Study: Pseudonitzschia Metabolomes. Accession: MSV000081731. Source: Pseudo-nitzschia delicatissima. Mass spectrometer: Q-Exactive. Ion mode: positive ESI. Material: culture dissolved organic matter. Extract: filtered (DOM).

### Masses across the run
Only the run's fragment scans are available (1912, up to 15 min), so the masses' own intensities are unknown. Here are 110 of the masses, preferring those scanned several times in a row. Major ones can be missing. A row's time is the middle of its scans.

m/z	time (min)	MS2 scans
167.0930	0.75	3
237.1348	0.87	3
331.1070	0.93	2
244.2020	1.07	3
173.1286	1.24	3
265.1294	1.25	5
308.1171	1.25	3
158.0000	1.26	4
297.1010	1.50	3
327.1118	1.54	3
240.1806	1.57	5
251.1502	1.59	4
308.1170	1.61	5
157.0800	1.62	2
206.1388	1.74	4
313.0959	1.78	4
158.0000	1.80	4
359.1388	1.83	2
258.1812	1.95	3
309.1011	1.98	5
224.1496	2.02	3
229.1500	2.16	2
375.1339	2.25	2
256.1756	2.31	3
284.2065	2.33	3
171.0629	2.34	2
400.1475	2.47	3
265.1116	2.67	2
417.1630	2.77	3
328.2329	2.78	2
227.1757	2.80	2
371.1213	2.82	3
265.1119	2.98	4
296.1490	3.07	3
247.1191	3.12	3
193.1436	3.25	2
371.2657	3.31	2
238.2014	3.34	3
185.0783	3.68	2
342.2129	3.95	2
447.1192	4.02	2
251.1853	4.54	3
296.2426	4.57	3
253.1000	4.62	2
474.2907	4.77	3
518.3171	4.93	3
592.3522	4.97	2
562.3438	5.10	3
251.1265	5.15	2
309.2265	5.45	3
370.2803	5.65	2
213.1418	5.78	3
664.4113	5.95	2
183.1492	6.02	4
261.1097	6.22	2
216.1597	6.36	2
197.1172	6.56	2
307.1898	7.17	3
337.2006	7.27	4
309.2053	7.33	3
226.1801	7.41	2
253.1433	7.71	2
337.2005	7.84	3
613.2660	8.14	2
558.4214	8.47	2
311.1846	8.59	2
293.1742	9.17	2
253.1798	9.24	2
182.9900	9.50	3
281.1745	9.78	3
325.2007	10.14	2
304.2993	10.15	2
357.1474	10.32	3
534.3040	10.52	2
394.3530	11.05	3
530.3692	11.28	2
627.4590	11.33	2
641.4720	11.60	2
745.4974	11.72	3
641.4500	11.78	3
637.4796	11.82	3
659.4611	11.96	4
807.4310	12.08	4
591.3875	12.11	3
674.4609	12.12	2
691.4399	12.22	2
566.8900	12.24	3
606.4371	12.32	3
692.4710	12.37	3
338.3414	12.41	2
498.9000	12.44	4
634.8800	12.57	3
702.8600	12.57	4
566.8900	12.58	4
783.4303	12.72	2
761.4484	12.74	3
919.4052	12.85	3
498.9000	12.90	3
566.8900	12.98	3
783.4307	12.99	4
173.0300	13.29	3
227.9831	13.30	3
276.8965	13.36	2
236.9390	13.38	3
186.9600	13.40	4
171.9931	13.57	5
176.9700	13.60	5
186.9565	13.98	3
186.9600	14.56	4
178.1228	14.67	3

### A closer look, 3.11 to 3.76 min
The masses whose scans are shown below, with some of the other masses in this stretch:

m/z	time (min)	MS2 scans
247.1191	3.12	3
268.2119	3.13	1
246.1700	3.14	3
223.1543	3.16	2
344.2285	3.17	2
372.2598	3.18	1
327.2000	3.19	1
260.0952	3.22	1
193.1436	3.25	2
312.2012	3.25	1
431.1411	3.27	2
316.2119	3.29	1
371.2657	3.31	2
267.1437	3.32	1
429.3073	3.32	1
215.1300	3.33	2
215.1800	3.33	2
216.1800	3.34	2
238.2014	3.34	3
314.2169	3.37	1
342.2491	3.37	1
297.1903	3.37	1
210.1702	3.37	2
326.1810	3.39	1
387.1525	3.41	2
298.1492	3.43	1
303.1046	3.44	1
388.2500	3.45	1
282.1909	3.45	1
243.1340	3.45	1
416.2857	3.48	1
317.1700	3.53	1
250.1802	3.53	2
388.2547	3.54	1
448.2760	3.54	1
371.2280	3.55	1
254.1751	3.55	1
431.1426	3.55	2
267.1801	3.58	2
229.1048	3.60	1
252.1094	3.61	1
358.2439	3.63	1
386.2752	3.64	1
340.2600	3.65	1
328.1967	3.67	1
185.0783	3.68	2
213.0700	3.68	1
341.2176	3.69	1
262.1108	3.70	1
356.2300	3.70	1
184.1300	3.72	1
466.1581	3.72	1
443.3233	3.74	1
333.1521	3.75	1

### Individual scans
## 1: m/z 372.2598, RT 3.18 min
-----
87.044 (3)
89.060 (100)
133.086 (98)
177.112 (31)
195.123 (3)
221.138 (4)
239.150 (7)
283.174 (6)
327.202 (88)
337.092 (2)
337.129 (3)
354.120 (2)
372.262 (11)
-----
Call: Likely formula C16H34O8 ([M+NH4]+, ion C16H38NO8+). Class: Organooxygen compounds.
Candidates for C16H34O8 [M+NH4]+, with the chance of each:
CCOCCOCCOCCOCCOCCOCCOCCO: 0.20
other: 0.80
Fragment ions:
m/z 372.262 C16H38NO8+ (precursor)
m/z 327.202 C14H31O8+ loss of C2H7N
m/z 283.174 C12H27O7+ loss of C4H11NO
m/z 239.150 C10H23O6+
m/z 177.112 C8H17O4+
m/z 133.086 C6H13O3+
m/z 89.060 C4H9O2+

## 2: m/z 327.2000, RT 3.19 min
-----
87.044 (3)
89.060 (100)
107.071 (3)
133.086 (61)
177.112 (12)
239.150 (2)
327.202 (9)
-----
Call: heptaethylene glycol, OCCOCCOCCOCCOCCOCCOCCO; C14H30O8, [M+H]+. No standard was run. Class: Organooxygen compounds.
Candidates for C14H30O8 [M+H]+, with the chance of each:
heptaethylene glycol, OCCOCCOCCOCCOCCOCCOCCO: 0.98
other: 0.02
Fragment ions:
m/z 327.202 C14H31O8+ (precursor)
m/z 177.112 C8H17O4+ (*CCOCCOCCOCCO)
m/z 133.086 C6H13O3+ (*CCOCCOCCO)
m/z 89.060 C4H9O2+ (*CCOCCO)

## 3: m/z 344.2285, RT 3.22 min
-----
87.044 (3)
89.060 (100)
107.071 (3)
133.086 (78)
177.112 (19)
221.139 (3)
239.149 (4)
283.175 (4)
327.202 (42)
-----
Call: heptaethylene glycol, OCCOCCOCCOCCOCCOCCOCCO; C14H30O8, [M+NH4]+. No standard was run.
Candidates for C14H30O8 [M+NH4]+, with the chance of each:
heptaethylene glycol, OCCOCCOCCOCCOCCOCCOCCO: 0.96
other: 0.04
Fragment ions:
m/z 327.202 C14H31O8+ loss of NH3
m/z 283.175 C12H27O7+ (*OCCOCCOCCOCCOCCOCCO)
m/z 177.112 C8H17O4+ (*CCOCCOCCOCCO)
m/z 133.086 C6H13O3+ (*CCOCCOCCO)
m/z 89.060 C4H9O2+ (*CCOCCO)

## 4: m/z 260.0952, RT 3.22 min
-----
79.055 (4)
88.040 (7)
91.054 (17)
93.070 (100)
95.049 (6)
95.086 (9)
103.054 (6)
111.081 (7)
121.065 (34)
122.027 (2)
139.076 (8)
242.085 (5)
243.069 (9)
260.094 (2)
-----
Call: Ion formula C11H18NO4S+; adduct and structure open. Class: Carboxylic acids and derivatives.
Fragment ions:
m/z 260.094 C11H18NO4S+ (precursor)
m/z 243.069 C11H15O4S+ loss of NH3
m/z 242.085 C11H16NO3S+ loss of H2O
m/z 139.076 C8H11O2+
m/z 121.065 C8H9O+
m/z 111.081 C7H11O+
m/z 103.054 C8H7+
m/z 95.086 C7H11+
m/z 95.049 C6H7O+
m/z 93.070 C7H9+
m/z 91.054 C7H7+
m/z 88.040 C3H6NO2+
m/z 79.055 C6H7+

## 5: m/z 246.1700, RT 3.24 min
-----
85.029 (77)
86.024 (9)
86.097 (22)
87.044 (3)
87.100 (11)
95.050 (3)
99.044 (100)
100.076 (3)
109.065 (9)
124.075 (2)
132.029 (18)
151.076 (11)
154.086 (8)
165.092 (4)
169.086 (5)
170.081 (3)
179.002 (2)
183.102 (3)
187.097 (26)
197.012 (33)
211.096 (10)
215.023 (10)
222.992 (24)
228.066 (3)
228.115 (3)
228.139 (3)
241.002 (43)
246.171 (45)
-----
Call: Ion formula probably C12H24NO4+.
Fragment ions:
m/z 246.171 C12H24NO4+ (precursor)
m/z 187.097 C9H15O4+ loss of C3H9N
m/z 169.086 C9H13O3+
m/z 165.092 C10H13O2+
m/z 151.076 C9H11O2+
m/z 132.029 C4H6NO4+
m/z 109.065 C7H9O+
m/z 99.044 C5H7O2+
m/z 86.097 C5H12N+
m/z 86.024 C3H4NO2+
m/z 85.029 C4H5O2+

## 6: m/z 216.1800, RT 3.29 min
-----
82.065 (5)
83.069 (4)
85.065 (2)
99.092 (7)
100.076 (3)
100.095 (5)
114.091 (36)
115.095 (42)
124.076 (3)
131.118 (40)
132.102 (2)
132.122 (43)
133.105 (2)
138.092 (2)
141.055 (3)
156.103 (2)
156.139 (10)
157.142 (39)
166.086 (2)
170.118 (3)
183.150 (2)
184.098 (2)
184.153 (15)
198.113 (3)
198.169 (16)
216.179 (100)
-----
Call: Ion formula probably C11H23N2O2+. What was isolated is the M+1 isotope of that ion.

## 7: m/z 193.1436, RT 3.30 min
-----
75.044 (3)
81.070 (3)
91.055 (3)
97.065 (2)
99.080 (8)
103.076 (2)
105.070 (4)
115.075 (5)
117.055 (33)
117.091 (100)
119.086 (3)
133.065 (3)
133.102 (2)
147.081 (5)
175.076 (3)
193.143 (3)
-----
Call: Ion formula C9H21O4+; adduct and structure open. Class: Organooxygen compounds.
Fragment ions:
m/z 193.143 C9H21O4+ (precursor)
m/z 117.091 C6H13O2+ loss of C3H8O2
m/z 115.075 C6H11O2+
m/z 99.080 C6H11O+

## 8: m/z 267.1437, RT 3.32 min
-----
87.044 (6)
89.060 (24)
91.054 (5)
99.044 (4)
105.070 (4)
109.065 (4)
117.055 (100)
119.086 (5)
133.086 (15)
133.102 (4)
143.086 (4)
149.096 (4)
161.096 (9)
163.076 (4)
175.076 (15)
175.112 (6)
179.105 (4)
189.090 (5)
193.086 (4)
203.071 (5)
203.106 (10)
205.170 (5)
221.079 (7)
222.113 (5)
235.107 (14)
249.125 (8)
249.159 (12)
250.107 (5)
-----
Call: Likely formula C11H22O7 ([M+H]+, ion C11H23O7+). Class: Carboxylic acids and derivatives.
Fragment ions:
m/z 163.076 C10H11O2+
m/z 133.086 C6H13O3+
m/z 119.086 C9H11+
m/z 117.055 C5H9O3+
m/z 99.044 C5H7O2+
m/z 91.054 C7H7+
m/z 89.060 C4H9O2+
m/z 87.044 C4H7O2+

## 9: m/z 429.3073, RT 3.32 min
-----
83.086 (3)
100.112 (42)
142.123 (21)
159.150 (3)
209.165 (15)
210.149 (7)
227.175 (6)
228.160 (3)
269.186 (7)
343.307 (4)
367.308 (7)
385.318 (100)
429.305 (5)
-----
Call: Likely formula C21H40N4O5 ([M+H]+, ion C21H41N4O5+). Class: Fatty Acyls.
Fragment ions:
m/z 429.305 C21H41N4O5+ (precursor)
m/z 385.318 C20H41N4O3+ loss of CO2
m/z 367.308 C20H39N4O2+ loss of CH2O3
m/z 269.186 C14H25N2O3+
m/z 227.175 C12H23N2O2+
m/z 210.149 C12H20NO2+
m/z 209.165 C12H21N2O+
m/z 142.123 C8H16NO+
m/z 100.112 C6H14N+

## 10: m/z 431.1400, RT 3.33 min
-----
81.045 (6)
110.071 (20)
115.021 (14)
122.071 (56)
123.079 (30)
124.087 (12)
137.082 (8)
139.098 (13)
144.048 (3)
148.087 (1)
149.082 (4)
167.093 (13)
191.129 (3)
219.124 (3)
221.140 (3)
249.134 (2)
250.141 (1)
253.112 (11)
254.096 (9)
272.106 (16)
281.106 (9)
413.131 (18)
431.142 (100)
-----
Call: C18H20FN8O2S+ fits the precursor's mass; [M+H]+ of C18H19FN8O2S. Structure not assigned.
Fragment ions:
m/z 431.142 C18H20FN8O2S+ (precursor)
m/z 413.131 C18H18FN8OS+ loss of H2O
m/z 272.106 C12H11FN7+
m/z 254.096 C11H16N3O2S+
m/z 253.112 C11H17N4OS+
m/z 219.124 C11H15N4O+
m/z 191.129 C10H15N4+
m/z 167.093 C7H11N4O+
m/z 149.082 C7H9N4+
m/z 144.048 C6H10NOS+
m/z 139.098 C6H11N4+
m/z 137.082 C6H9N4+
m/z 124.087 C6H10N3+
m/z 122.071 C6H8N3+
m/z 115.021 C5H7OS+
m/z 110.071 C5H8N3+

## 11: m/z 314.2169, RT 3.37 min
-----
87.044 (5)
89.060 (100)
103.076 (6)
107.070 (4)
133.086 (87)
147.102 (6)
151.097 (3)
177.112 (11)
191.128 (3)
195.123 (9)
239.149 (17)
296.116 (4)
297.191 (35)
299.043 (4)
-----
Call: Likely formula C13H28O7 ([M+NH4]+, ion C13H32NO7+). Class: Organooxygen compounds.
Fragment ions:
m/z 297.191 C13H29O7+ loss of NH3
m/z 239.149 C10H23O6+ loss of C3H9NO
m/z 195.123 C8H19O5+
m/z 147.102 C7H15O3+
m/z 133.086 C6H13O3+
m/z 103.076 C5H11O2+
m/z 89.060 C4H9O2+
m/z 87.044 C4H7O2+

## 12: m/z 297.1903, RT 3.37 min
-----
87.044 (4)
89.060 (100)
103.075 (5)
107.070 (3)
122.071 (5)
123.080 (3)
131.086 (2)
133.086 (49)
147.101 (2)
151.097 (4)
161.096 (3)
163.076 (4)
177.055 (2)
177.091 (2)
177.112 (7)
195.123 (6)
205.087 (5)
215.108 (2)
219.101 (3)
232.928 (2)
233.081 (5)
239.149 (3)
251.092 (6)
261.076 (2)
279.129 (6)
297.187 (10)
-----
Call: Elutes with scan 11, and the two masses fit one molecule, C13H28O7, as [M+NH4]+ there and [M+H]+ here. So this ion is probably C13H29O7+.
Fragment ions:
m/z 195.123 C8H19O5+
m/z 177.112 C8H17O4+
m/z 151.097 C6H15O4+
m/z 147.101 C7H15O3+
m/z 133.086 C6H13O3+
m/z 107.070 C4H11O3+
m/z 103.075 C5H11O2+
m/z 89.060 C4H9O2+
m/z 87.044 C4H7O2+

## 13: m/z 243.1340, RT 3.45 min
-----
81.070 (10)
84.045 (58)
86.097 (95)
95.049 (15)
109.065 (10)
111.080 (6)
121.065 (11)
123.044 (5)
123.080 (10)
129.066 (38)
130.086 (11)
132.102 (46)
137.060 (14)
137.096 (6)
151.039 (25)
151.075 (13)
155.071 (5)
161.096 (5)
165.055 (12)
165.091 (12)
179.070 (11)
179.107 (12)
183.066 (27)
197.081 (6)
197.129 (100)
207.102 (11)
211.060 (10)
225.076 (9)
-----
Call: Likely formula C11H18N2O4 ([M+H]+, ion C11H19N2O4+).
Fragment ions:
m/z 197.129 C10H17N2O2+ loss of CH2O2
m/z 197.081 C10H13O4+ loss of CH6N2
m/z 183.066 C9H11O4+ loss of C2H8N2
m/z 179.070 C10H11O3+
m/z 165.091 C10H13O2+ loss of CH6N2O2
m/z 165.055 C9H9O3+
m/z 155.071 C8H11O3+ loss of C3H8N2O
m/z 151.075 C9H11O2+ loss of C2H8N2O2
m/z 151.039 C8H7O3+
m/z 137.096 C9H13O+
m/z 137.060 C8H9O2+
m/z 132.102 C6H14NO2+
m/z 130.086 C6H12NO2+
m/z 129.066 C5H9N2O2+
m/z 123.080 C8H11O+
m/z 123.044 C7H7O2+
m/z 121.065 C8H9O+
m/z 111.080 C7H11O+
m/z 109.065 C7H9O+
m/z 95.049 C6H7O+
m/z 86.097 C5H12N+
m/z 84.045 C4H6NO+
m/z 81.070 C6H9+

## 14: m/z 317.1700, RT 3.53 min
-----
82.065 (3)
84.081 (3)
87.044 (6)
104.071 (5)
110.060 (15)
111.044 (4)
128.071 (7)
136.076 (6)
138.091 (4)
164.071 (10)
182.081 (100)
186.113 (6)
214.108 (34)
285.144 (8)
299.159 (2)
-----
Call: Likely formula C14H24N2O6 ([M+H]+, ion C14H25N2O6+).
Candidates for C14H24N2O6 [M+H]+, with the chance of each:
4-{5-[(3-carboxypropyl)carbamoyl]pentanamido}butanoic acid, O=C(O)CCCNC(=O)CCCCC(=O)NCCCC(=O)O: 0.19
COC(=O)CCNC(=O)CCCCC(=O)NCCC(=O)OC (in silico): 0.15
other: 0.66
Fragment ions:
m/z 285.144 C13H21N2O5+ loss of CH4O
m/z 214.108 C10H16NO4+
m/z 186.113 C9H16NO3+
m/z 182.081 C9H12NO3+
m/z 164.071 C9H10NO2+
m/z 138.091 C8H12NO+
m/z 136.076 C8H10NO+
m/z 128.071 C6H10NO2+
m/z 111.044 C6H7O2+
m/z 110.060 C6H8NO+
m/z 104.071 C4H10NO2+
m/z 87.044 C4H7O2+

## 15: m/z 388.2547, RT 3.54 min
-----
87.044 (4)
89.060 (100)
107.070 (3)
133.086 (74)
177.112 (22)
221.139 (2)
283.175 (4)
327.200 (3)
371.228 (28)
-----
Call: Octaethylene glycol, OCCOCCOCCOCCOCCOCCOCCOCCO; C16H34O9, [M+NH4]+. No standard was run.
Candidates for C16H34O9 [M+NH4]+, with the chance of each:
Octaethylene glycol, OCCOCCOCCOCCOCCOCCOCCOCCO: 0.91
other: 0.09
Fragment ions:
m/z 371.228 C16H35O9+ loss of NH3
m/z 177.112 C8H17O4+ (*CCOCCOCCOCCO)
m/z 133.086 C6H13O3+ (*CCOCCOCCO)
m/z 89.060 C4H9O2+ (*CCOCCO)
m/z 87.044 C4H7O2+

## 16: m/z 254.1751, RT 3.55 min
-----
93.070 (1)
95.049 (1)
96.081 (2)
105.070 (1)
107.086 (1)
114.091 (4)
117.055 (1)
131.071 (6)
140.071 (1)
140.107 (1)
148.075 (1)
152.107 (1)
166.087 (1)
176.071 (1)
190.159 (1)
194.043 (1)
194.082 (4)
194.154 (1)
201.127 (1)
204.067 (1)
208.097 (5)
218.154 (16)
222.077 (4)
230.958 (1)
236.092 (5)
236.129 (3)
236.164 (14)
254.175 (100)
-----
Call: Ion formula C14H24NO3+; adduct and structure open.
Fragment ions:
m/z 254.175 C14H24NO3+ (precursor)
m/z 236.164 C14H22NO2+ loss of H2O
m/z 218.154 C14H20NO+ loss of 2 H2O
m/z 201.127 C14H17O+ loss of 2 H2O + NH3
m/z 194.154 C12H20NO+ loss of C2H4O2
m/z 190.159 C13H20N+ loss of CH2O2 + H2O
m/z 166.087 C9H12NO2+ loss of C5H12O
m/z 152.107 C9H14NO+
m/z 140.107 C8H14NO+
m/z 140.071 C7H10NO2+
m/z 131.071 C6H11O3+
m/z 117.055 C5H9O3+
m/z 114.091 C6H12NO+
m/z 107.086 C8H11+
m/z 105.070 C8H9+
m/z 96.081 C6H10N+
m/z 95.049 C6H7O+
m/z 93.070 C7H9+

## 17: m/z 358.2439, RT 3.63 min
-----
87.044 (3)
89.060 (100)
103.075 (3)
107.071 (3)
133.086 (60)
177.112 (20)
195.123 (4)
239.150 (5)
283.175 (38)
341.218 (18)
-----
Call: Likely formula C15H32O8 ([M+NH4]+, ion C15H36NO8+). Class: Organooxygen compounds.
Fragment ions:
m/z 341.218 C15H33O8+ loss of NH3
m/z 283.175 C12H27O7+ loss of C3H9NO
m/z 239.150 C10H23O6+
m/z 195.123 C8H19O5+
m/z 177.112 C8H17O4+
m/z 133.086 C6H13O3+
m/z 89.060 C4H9O2+

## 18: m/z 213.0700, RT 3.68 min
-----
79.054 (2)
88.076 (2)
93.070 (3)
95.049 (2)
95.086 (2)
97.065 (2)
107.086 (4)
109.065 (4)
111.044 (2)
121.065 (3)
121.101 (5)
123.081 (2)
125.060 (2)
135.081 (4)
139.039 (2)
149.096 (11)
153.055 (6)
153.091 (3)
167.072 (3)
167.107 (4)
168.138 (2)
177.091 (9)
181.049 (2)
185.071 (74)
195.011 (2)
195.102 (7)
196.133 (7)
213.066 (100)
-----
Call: Fragments with one fitting formula: 149.096 C10H13O+, 135.081 C9H11O+, 121.101 C9H13+, 109.065 C7H9O+, 107.086 C8H11+.

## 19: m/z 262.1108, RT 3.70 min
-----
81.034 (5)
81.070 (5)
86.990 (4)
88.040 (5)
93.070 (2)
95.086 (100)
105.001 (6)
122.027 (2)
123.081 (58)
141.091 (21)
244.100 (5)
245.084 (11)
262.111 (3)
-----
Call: Ion formula C11H20NO4S+; adduct and structure open. Class: Carboxylic acids and derivatives.
Fragment ions:
m/z 262.111 C11H20NO4S+ (precursor)
m/z 245.084 C11H17O4S+ loss of NH3
m/z 244.100 C11H18NO3S+ loss of H2O
m/z 141.091 C8H13O2+
m/z 123.081 C8H11O+
m/z 105.001 C3H5O2S+
m/z 95.086 C7H11+
m/z 88.040 C3H6NO2+
m/z 81.070 C6H9+
m/z 81.034 C5H5O+

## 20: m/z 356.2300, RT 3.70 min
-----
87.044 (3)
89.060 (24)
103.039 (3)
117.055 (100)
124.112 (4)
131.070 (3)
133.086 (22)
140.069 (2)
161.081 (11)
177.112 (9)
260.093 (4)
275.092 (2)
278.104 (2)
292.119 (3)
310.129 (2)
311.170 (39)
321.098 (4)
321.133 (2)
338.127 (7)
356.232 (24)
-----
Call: Likely formula C15H30O8 ([M+NH4]+, ion C15H34NO8+).
Fragment ions:
m/z 356.232 C15H34NO8+ (precursor)
m/z 311.170 C13H27O8+ loss of C2H7N
m/z 177.112 C8H17O4+
m/z 161.081 C7H13O4+
m/z 133.086 C6H13O3+
m/z 117.055 C5H9O3+
m/z 89.060 C4H9O2+

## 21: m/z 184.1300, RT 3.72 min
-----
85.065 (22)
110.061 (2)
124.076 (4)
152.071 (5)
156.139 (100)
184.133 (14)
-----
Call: No confident match or formula.

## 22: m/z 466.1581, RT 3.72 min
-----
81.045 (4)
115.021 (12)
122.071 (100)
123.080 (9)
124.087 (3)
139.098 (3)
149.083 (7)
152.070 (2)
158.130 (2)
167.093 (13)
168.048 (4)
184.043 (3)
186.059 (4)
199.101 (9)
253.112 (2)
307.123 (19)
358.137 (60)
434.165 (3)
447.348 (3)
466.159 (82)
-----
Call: Formula candidates: C20H28N5O4S2+ 0.25. Fragments with one fitting formula: 122.071 C6H8N3+.

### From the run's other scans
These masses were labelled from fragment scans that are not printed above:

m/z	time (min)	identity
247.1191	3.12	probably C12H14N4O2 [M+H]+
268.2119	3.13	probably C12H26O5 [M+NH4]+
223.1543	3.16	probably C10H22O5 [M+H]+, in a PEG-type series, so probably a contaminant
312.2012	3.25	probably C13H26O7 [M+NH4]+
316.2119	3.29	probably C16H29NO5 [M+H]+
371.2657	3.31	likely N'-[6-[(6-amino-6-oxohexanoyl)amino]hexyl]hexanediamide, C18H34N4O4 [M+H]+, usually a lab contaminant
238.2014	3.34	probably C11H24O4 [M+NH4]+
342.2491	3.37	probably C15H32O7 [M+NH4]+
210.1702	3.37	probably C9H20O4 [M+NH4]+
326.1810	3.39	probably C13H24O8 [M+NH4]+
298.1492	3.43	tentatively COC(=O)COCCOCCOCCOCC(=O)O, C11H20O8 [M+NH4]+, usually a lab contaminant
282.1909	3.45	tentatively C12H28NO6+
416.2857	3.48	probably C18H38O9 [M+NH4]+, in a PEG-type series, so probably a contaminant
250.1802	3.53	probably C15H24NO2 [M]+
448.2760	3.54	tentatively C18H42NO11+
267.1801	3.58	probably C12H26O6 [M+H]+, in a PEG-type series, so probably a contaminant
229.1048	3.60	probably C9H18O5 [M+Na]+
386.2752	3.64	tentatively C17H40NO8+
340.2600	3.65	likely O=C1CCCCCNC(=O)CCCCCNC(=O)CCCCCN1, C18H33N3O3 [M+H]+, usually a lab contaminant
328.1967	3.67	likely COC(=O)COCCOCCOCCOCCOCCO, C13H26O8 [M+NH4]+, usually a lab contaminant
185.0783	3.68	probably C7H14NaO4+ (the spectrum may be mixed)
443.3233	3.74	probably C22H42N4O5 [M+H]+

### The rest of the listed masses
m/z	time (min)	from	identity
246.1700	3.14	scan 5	tentatively C12H24NO4+
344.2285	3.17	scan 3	heptaethylene glycol, C14H30O8 [M+NH4]+, usually a lab contaminant
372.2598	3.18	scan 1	probably C16H34O8 [M+NH4]+, in a PEG-type series, so probably a contaminant
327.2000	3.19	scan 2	heptaethylene glycol, C14H30O8 [M+H]+, usually a lab contaminant
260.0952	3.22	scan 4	C11H18NO4S+
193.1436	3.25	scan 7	C9H21O4+
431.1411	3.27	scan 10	probably C18H19FN8O2S [M+H]+
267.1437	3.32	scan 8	probably C11H22O7 [M+H]+
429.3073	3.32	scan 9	probably C21H40N4O5 [M+H]+
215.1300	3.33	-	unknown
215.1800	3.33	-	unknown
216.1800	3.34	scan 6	perhaps an isotope peak of C11H23N2O2+
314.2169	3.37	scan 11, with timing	probably [M+NH4]+ of the molecule that gives 297.1903 (C13H28O7)
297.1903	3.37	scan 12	probably C13H28O7 [M+H]+
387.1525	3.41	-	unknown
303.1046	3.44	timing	probably [M+Na]+ of the molecule that gives 298.1492 (tentatively COC(=O)COCCOCCOCCOCC(=O)O), usually a lab contaminant
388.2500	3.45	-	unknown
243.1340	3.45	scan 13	probably C11H18N2O4 [M+H]+
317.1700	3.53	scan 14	probably C14H24N2O6 [M+H]+
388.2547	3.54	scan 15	Octaethylene glycol, C16H34O9 [M+NH4]+, usually a lab contaminant
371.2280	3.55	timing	probably [M+H]+ of the molecule that gives 388.2547 (Octaethylene glycol), usually a lab contaminant
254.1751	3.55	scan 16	C14H24NO3+
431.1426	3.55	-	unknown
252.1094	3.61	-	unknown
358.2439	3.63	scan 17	probably C15H32O8 [M+NH4]+, in a PEG-type series, so probably a contaminant
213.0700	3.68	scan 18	unknown
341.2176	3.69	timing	probably [M+H]+ of the molecule that gives 358.2439 (C15H32O8), in a PEG-type series, so probably a contaminant
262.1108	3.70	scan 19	C11H20NO4S+
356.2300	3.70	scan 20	probably C15H30O8 [M+NH4]+
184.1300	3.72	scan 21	unknown
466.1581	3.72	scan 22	unknown
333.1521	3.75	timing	probably [M+Na]+ of the molecule that gives 328.1967 (likely COC(=O)COCCOCCOCCOCCOCCO), usually a lab contaminant

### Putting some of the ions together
- At 3.37 min, 2 masses probably come from one molecule, C13H28O7: 297.1903 [M+H]+ and 314.2169 [M+NH4]+.
- At 3.43 min, 2 masses probably come from one molecule, tentatively COC(=O)COCCOCCOCCOCC(=O)O (C11H20O8), usually a lab contaminant: 298.1492 [M+NH4]+ and 303.1046 [M+Na]+.
- At 3.54 min, 2 masses probably come from one molecule, Octaethylene glycol (C16H34O9), usually a lab contaminant: 388.2547 [M+NH4]+ and 371.2280 [M+H]+.
- At 3.63 min, 2 masses probably come from one molecule, C15H32O8, in a PEG-type series, so probably a contaminant: 358.2439 [M+NH4]+ and 341.2176 [M+H]+.
- At 3.67 min, 2 masses probably come from one molecule, likely COC(=O)COCCOCCOCCOCCOCCO (C13H26O8), usually a lab contaminant: 328.1967 [M+NH4]+ and 333.1521 [M+Na]+.